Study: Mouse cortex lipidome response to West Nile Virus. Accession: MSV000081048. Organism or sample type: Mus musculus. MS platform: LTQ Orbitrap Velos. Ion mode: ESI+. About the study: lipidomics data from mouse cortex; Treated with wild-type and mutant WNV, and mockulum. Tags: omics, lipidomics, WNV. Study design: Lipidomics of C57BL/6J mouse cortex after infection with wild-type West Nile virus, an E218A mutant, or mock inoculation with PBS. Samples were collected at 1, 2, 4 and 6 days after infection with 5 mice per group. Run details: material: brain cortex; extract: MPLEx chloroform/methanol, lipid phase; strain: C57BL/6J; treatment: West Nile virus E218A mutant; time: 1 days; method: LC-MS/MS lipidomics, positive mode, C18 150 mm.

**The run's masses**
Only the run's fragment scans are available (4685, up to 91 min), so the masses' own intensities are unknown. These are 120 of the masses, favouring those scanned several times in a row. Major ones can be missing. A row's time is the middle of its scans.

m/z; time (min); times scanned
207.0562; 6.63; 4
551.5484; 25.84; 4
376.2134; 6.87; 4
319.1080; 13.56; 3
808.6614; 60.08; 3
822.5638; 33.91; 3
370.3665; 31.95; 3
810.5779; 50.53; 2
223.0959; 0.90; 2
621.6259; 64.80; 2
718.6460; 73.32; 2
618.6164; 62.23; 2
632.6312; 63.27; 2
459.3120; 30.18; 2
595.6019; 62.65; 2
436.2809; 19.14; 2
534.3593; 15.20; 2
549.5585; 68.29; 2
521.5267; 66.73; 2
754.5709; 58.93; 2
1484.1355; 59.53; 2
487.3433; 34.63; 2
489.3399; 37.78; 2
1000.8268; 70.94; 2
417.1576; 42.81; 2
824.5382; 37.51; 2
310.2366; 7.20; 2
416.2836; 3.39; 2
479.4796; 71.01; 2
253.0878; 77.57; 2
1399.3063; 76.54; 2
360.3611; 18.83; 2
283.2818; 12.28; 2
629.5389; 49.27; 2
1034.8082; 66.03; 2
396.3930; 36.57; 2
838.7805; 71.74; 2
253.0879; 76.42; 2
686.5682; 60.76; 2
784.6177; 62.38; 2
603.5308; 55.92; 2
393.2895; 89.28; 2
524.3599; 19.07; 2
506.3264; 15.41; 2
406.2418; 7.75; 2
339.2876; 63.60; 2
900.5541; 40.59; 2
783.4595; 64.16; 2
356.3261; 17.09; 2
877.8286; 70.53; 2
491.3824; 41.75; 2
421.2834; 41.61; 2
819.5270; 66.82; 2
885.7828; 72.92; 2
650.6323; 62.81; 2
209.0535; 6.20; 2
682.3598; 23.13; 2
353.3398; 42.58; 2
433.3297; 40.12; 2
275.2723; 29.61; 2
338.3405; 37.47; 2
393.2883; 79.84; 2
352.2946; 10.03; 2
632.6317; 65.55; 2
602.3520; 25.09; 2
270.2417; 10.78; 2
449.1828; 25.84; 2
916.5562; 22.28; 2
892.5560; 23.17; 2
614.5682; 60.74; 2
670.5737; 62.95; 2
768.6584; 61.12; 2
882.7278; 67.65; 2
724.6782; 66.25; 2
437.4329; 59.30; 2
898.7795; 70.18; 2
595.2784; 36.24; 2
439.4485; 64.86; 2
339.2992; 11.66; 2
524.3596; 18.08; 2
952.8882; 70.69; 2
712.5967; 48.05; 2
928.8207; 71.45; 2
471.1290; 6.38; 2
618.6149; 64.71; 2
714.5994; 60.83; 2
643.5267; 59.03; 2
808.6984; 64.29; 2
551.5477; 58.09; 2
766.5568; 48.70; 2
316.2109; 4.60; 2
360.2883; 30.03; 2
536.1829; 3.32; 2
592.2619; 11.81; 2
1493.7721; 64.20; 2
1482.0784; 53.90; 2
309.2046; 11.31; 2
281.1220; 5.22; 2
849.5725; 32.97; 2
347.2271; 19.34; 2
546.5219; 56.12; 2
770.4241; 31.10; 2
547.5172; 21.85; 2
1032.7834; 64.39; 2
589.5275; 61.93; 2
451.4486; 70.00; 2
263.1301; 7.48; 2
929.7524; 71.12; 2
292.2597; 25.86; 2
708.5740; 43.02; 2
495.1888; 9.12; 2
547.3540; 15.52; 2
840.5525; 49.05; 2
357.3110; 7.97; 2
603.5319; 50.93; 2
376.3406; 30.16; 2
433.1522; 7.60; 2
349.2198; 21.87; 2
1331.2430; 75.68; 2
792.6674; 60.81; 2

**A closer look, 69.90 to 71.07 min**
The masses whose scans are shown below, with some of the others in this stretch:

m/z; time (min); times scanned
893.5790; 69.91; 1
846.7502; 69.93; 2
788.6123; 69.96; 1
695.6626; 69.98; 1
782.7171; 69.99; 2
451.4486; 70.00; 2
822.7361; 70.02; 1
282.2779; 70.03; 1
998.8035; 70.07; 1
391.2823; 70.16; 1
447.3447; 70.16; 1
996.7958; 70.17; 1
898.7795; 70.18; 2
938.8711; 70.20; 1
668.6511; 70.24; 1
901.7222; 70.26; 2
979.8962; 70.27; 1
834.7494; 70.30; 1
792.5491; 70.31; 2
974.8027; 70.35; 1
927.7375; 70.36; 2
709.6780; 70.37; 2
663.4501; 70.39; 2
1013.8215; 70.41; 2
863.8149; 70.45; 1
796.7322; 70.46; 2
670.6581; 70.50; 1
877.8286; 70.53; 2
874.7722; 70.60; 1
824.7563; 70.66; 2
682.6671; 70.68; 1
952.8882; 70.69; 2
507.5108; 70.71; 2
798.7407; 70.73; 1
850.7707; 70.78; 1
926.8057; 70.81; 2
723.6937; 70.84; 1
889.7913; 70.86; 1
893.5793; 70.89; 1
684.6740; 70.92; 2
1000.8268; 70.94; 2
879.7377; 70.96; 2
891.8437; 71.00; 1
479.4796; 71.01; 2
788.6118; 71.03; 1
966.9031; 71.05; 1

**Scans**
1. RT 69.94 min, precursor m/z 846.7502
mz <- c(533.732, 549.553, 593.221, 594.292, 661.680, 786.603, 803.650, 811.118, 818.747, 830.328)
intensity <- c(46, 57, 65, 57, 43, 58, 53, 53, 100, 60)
Ion formula probably C53H100NO6+.

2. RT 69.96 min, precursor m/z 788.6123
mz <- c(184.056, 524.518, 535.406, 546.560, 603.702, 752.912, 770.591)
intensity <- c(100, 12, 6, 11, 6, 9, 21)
Ion formula probably C44H87NO8P+. A better scan would help confirm this.

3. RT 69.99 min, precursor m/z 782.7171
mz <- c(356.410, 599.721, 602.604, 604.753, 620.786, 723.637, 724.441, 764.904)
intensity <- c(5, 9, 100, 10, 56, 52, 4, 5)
Composition C48H96NO6+; not identified further. A better scan would help confirm this.

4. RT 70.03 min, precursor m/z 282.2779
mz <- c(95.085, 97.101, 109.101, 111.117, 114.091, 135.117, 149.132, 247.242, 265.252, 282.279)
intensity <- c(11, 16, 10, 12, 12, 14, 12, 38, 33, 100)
A weak lead: FA 18:1 amide, C18H35NO, [M+H]+. Estimated probability 0.53.
Peak formulas, by exact mass: m/z 95.085 C7H11+ | m/z 97.101 C7H13+ | m/z 109.101 C8H13+ | m/z 111.117 C8H15+ | m/z 114.091 C6H12NO+ | m/z 135.117 C10H15+ | m/z 149.132 C11H17+ | m/z 247.242 C18H31+ (H2O + NH3 lost) | m/z 265.252 C18H33O+ (NH3 lost) | m/z 282.279 C18H36NO+ precursor

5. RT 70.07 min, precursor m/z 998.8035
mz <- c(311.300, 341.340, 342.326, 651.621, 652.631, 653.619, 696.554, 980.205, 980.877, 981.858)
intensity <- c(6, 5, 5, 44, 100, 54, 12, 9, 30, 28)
Composition C65H106NO6+; not identified further. What was isolated is the M+2 isotope of that ion.

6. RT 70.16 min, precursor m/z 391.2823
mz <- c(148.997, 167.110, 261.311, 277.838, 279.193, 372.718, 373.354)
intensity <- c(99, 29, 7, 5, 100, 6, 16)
Ion formula probably C24H39O4+. Some main peaks are unassigned, so the spectrum may be mixed.

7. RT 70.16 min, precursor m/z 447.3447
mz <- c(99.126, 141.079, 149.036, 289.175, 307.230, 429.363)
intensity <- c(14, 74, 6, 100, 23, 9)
Ion formula probably C28H47O4+. Some main peaks are unassigned, so the spectrum may be mixed.

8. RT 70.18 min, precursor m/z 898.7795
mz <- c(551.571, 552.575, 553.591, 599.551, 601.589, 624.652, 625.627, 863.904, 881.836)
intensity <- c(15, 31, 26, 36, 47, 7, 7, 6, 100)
Composition C57H104NO6+; not identified further. A better scan would help confirm this.

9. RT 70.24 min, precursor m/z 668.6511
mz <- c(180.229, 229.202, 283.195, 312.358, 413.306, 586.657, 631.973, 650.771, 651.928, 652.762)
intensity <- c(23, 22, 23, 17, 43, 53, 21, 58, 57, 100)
Ion formula probably C42H86NO4+. A better scan would help confirm this.

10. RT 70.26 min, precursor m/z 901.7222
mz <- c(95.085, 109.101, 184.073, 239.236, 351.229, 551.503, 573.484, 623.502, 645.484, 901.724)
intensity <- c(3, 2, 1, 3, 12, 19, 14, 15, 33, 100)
Ion formula probably C57H98NaO6+.
Peak formulas, by exact mass: m/z 95.085 C7H11+ | m/z 109.101 C8H13+ | m/z 239.236 C16H31O+ | m/z 351.229 C22H32NaO2+ | m/z 551.503 C35H67O4+ | m/z 645.484 C41H66NaO4+ | m/z 901.724 C57H98NaO6+ precursor

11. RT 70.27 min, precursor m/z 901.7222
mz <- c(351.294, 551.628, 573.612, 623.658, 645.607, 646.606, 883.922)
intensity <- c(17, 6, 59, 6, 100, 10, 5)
Ion formula probably C57H98NaO6+. A better scan would help confirm this.

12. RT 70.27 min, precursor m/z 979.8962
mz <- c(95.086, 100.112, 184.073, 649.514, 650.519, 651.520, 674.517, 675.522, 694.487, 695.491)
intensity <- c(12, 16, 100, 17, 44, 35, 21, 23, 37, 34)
Fragments with one fitting formula: 100.112 C6H14N+, 95.086 C7H11+. No confident formula. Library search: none.

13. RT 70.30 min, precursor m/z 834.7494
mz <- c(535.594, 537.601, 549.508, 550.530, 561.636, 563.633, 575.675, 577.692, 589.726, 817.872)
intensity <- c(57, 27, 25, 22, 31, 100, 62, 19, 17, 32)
Ion formula probably C52H100NO6+.

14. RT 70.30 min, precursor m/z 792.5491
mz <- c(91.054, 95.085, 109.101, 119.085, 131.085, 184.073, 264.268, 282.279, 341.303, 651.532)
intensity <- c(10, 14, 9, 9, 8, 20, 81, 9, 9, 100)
Composition C45H79NO8P+; not identified further. Estimated probability 1.00. Class: Glycerophospholipids.
Peak formulas, by exact mass: m/z 91.054 C7H7+ | m/z 95.085 C7H11+ | m/z 109.101 C8H13+ | m/z 119.085 C9H11+ | m/z 131.085 C10H11+ | m/z 184.073 C5H15NO4P+ | m/z 264.268 C18H34N+ | m/z 282.279 C18H36NO+ | m/z 341.303 C21H41O3+

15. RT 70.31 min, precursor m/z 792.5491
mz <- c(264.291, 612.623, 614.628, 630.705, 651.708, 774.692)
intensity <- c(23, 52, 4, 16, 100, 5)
Composition C45H79NO8P+; not identified further. A better scan would help confirm this. Some main peaks are unassigned, so the spectrum may be mixed.

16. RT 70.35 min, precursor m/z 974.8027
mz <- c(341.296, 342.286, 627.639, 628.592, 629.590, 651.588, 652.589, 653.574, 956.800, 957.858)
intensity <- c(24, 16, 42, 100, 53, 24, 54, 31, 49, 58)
Ion formula probably C63H106NO6+. What was isolated is the M+2 isotope of that ion. Estimated probability 0.59.

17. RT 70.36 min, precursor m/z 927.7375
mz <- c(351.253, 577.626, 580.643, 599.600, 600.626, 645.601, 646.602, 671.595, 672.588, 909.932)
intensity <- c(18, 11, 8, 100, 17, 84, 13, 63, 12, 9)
Composition C59H100NaO6+; not identified further. Estimated probability 0.96. Class: Glycerolipids. A better scan would help confirm this.
Peak formulas, by exact mass: m/z 351.253 C21H35O4+ | m/z 577.626 C40H81O+ | m/z 645.601 C39H81O6+

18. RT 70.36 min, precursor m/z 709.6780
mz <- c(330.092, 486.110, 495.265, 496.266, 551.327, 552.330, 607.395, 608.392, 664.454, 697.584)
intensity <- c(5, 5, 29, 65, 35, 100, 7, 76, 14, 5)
Ion formula probably C44H89N2O4+. This ion alone may not settle the call. Some main peaks are unassigned, so the spectrum may be mixed.

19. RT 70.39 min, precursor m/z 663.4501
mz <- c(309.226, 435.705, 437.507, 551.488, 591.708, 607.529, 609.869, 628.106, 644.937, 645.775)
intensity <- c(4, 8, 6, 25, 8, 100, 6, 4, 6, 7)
Composition C42H64O4P+; not identified further. A better scan would help confirm this.

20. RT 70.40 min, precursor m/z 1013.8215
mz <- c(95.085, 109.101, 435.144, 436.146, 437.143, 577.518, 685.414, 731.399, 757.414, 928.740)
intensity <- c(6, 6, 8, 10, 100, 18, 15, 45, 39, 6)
Ion formula probably C65H109N2O6+. This ion alone may not settle the call.

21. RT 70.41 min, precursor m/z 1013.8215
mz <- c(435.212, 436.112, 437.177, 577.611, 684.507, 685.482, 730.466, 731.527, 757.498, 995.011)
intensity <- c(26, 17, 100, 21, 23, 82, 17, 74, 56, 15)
Ion formula probably C65H109N2O6+. This ion alone may not settle the call.

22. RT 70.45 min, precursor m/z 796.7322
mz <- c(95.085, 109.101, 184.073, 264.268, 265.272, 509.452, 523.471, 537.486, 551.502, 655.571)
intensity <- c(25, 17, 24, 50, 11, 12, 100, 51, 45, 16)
Composition C49H98NO6+; not identified further. Estimated probability 0.91. Class: Glycerolipids.
Peak formulas, by exact mass: m/z 95.085 C7H11+ | m/z 109.101 C8H13+ | m/z 264.268 C18H34N+ | m/z 523.471 C33H63O4+ | m/z 537.486 C34H65O4+ | m/z 551.502 C35H67O4+

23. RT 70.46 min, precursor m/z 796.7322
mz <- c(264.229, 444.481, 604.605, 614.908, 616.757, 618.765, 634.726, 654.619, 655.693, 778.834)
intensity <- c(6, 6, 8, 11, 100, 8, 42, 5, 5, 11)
Ion formula probably C49H98NO6+. A better scan would help confirm this.

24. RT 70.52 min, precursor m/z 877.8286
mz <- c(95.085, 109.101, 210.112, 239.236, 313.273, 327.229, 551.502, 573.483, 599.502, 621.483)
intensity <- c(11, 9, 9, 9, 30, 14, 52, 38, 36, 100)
Ion formula probably C55H109N2O5+. This ion alone may not settle the call.

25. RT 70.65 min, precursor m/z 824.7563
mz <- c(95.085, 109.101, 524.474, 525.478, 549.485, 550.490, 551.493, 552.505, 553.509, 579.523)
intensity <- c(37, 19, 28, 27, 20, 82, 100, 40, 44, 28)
Fragments with one fitting formula: 109.101 C8H13+, 95.085 C7H11+. No confident formula. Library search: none.

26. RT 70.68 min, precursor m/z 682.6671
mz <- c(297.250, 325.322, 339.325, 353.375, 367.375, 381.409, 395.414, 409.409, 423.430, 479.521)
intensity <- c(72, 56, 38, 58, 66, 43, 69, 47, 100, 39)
Ion formula probably C43H88NO4+.

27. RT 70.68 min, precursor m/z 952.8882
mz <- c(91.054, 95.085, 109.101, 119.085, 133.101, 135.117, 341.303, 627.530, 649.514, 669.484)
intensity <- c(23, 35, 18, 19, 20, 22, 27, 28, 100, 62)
Fragments with one fitting formula: 135.117 C10H15+, 133.101 C10H13+, 119.085 C9H11+, 109.101 C8H13+, 95.085 C7H11+, 91.054 C7H7+. Often a marker: 91.054 (benzyl or tropylium); isomers are possible. No confident formula. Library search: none.

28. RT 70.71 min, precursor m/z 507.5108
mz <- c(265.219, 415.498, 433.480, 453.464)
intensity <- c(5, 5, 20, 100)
Ion formula probably C34H67O2+. A better scan would help confirm this. Estimated probability 0.73.
Peak formulas, by exact mass: m/z 453.464 C30H61O2+ (C4H6 lost)

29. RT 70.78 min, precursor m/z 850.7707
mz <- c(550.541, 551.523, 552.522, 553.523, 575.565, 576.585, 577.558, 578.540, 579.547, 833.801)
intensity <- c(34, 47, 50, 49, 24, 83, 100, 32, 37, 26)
Ion formula probably C53H102NO6+. What was isolated is the M+2 isotope of that ion.

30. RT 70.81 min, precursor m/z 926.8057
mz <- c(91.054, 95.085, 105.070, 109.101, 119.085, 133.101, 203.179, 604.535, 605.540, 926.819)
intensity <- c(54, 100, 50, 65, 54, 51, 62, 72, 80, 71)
Ion formula probably C59H106NO6+. Estimated probability 0.87. Class: Glycerolipids. What was isolated is the M+2 isotope of that ion.

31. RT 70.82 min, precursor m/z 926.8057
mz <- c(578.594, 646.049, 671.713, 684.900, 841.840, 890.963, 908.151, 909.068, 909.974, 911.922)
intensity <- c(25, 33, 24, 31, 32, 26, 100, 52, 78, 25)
Composition C59H106NO6+; not identified further. What was isolated is the M+2 isotope of that ion.

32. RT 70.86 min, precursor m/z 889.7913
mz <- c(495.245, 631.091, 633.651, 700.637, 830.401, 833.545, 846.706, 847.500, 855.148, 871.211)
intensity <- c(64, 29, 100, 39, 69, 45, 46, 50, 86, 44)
Ion formula probably C55H105N2O6+. This ion alone may not settle the call.

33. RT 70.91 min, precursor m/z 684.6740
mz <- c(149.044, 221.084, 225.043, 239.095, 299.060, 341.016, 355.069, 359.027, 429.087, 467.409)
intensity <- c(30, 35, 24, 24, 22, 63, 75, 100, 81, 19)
No confident formula. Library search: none.

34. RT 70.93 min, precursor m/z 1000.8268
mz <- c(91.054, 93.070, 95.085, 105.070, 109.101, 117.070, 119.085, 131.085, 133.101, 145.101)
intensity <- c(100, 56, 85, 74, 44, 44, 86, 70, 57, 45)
Likely formula C65H106O6 ([M+NH4]+, ion C65H110NO6+). Estimated probability 0.95. Class: Glycerolipids.
Peak formulas, by exact mass: m/z 91.054 C7H7+ | m/z 93.070 C7H9+ | m/z 95.085 C7H11+ | m/z 105.070 C8H9+ | m/z 109.101 C8H13+ | m/z 117.070 C9H9+ | m/z 119.085 C9H11+ | m/z 131.085 C10H11+ | m/z 133.101 C10H13+ | m/z 145.101 C11H13+

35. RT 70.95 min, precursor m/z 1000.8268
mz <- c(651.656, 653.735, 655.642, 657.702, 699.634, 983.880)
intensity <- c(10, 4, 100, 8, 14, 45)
Ion formula probably C65H110NO6+.

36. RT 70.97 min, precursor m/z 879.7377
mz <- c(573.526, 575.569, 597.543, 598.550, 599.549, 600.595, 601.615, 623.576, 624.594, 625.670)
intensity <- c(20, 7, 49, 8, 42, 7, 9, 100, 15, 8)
Likely formula C55H100O6 ([M+Na]+, ion C55H100NaO6+). Estimated probability 0.92. Class: Glycerolipids. A better scan would help confirm this.
Peak formulas, by exact mass: m/z 597.543 C37H73O5+ | m/z 623.576 C43H75O2+

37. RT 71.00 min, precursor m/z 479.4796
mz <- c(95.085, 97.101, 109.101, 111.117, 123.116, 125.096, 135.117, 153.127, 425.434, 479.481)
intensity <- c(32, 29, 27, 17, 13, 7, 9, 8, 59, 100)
Ion formula probably C32H63O2+. Estimated probability 0.58.
Peak formulas, by exact mass: m/z 95.085 C7H11+ | m/z 97.101 C7H13+ | m/z 109.101 C8H13+ | m/z 111.117 C8H15+ | m/z 123.116 C9H15+ | m/z 125.096 C8H13O+ | m/z 135.117 C10H15+ | m/z 153.127 C10H17O+ | m/z 425.434 C28H57O2+ (C4H6 lost) | m/z 479.481 C32H63O2+ precursor

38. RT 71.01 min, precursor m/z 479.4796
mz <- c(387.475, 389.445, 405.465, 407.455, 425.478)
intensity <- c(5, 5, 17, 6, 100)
Ion formula probably C32H63O2+. A better scan would help confirm this. Some main peaks are unassigned, so the spectrum may be mixed.

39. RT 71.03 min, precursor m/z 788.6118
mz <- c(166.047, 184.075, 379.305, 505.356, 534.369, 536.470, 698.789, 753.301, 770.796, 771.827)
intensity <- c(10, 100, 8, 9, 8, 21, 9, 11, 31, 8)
Likely formula C44H86NO8P ([M+H]+, ion C44H87NO8P+). Estimated probability 1.00. Class: Glycerophospholipids.
Peak formulas, by exact mass: m/z 184.075 C12H10NO+

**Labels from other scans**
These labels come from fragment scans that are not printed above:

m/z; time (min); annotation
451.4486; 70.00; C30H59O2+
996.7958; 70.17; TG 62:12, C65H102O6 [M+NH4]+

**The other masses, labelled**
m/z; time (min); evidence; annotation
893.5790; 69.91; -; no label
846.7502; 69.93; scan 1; tentatively C53H100NO6+
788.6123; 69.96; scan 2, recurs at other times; tentatively C44H87NO8P+ (perhaps background, or a peak's tail)
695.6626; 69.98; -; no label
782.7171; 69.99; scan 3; probably C48H96NO6+
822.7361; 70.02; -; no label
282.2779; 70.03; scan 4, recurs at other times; tentatively FA 18:1 amide, C18H35NO [M+H]+, usually a lab contaminant (perhaps background, or a peak's tail)
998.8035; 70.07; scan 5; perhaps an isotope peak of C65H106NO6+
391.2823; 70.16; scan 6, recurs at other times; tentatively C24H39O4+ (the spectrum may be mixed) (perhaps background, or a peak's tail)
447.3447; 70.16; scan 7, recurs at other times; tentatively C28H47O4+ (the spectrum may be mixed) (perhaps background, or a peak's tail)
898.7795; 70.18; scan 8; probably C57H104NO6+
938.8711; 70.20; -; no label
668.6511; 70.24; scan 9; tentatively C42H86NO4+
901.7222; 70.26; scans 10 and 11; tentatively C57H98NaO6+
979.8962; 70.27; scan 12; no label
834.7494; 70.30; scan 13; tentatively C52H100NO6+
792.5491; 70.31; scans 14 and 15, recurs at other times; C45H79NO8P+ (perhaps background, or a peak's tail)
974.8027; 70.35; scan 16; perhaps an isotope peak of C63H106NO6+
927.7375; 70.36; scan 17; probably C59H100NaO6+
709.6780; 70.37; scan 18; tentatively C44H89N2O4+ (the spectrum may be mixed)
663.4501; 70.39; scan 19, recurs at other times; probably C42H64O4P+ (perhaps background, or a peak's tail)
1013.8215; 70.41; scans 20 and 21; tentatively C65H109N2O6+
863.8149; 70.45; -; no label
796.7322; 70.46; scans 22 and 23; C49H98NO6+
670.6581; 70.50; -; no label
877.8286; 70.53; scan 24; tentatively C55H109N2O5+
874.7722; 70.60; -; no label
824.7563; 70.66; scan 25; no label
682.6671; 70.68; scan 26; tentatively C43H88NO4+
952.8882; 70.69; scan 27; no label
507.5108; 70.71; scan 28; tentatively C34H67O2+
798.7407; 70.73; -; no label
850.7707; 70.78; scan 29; perhaps an isotope peak of C53H102NO6+
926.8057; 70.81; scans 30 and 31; perhaps an isotope peak of C59H106NO6+
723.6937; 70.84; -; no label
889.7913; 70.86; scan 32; tentatively C55H105N2O6+
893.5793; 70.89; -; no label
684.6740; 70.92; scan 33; no label
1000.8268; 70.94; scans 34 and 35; probably C65H106O6 [M+NH4]+
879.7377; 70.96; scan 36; probably C55H100O6 [M+Na]+
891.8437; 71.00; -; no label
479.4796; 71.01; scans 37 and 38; tentatively C32H63O2+
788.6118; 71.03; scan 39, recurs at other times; probably C44H86NO8P [M+H]+ (perhaps background, or a peak's tail)
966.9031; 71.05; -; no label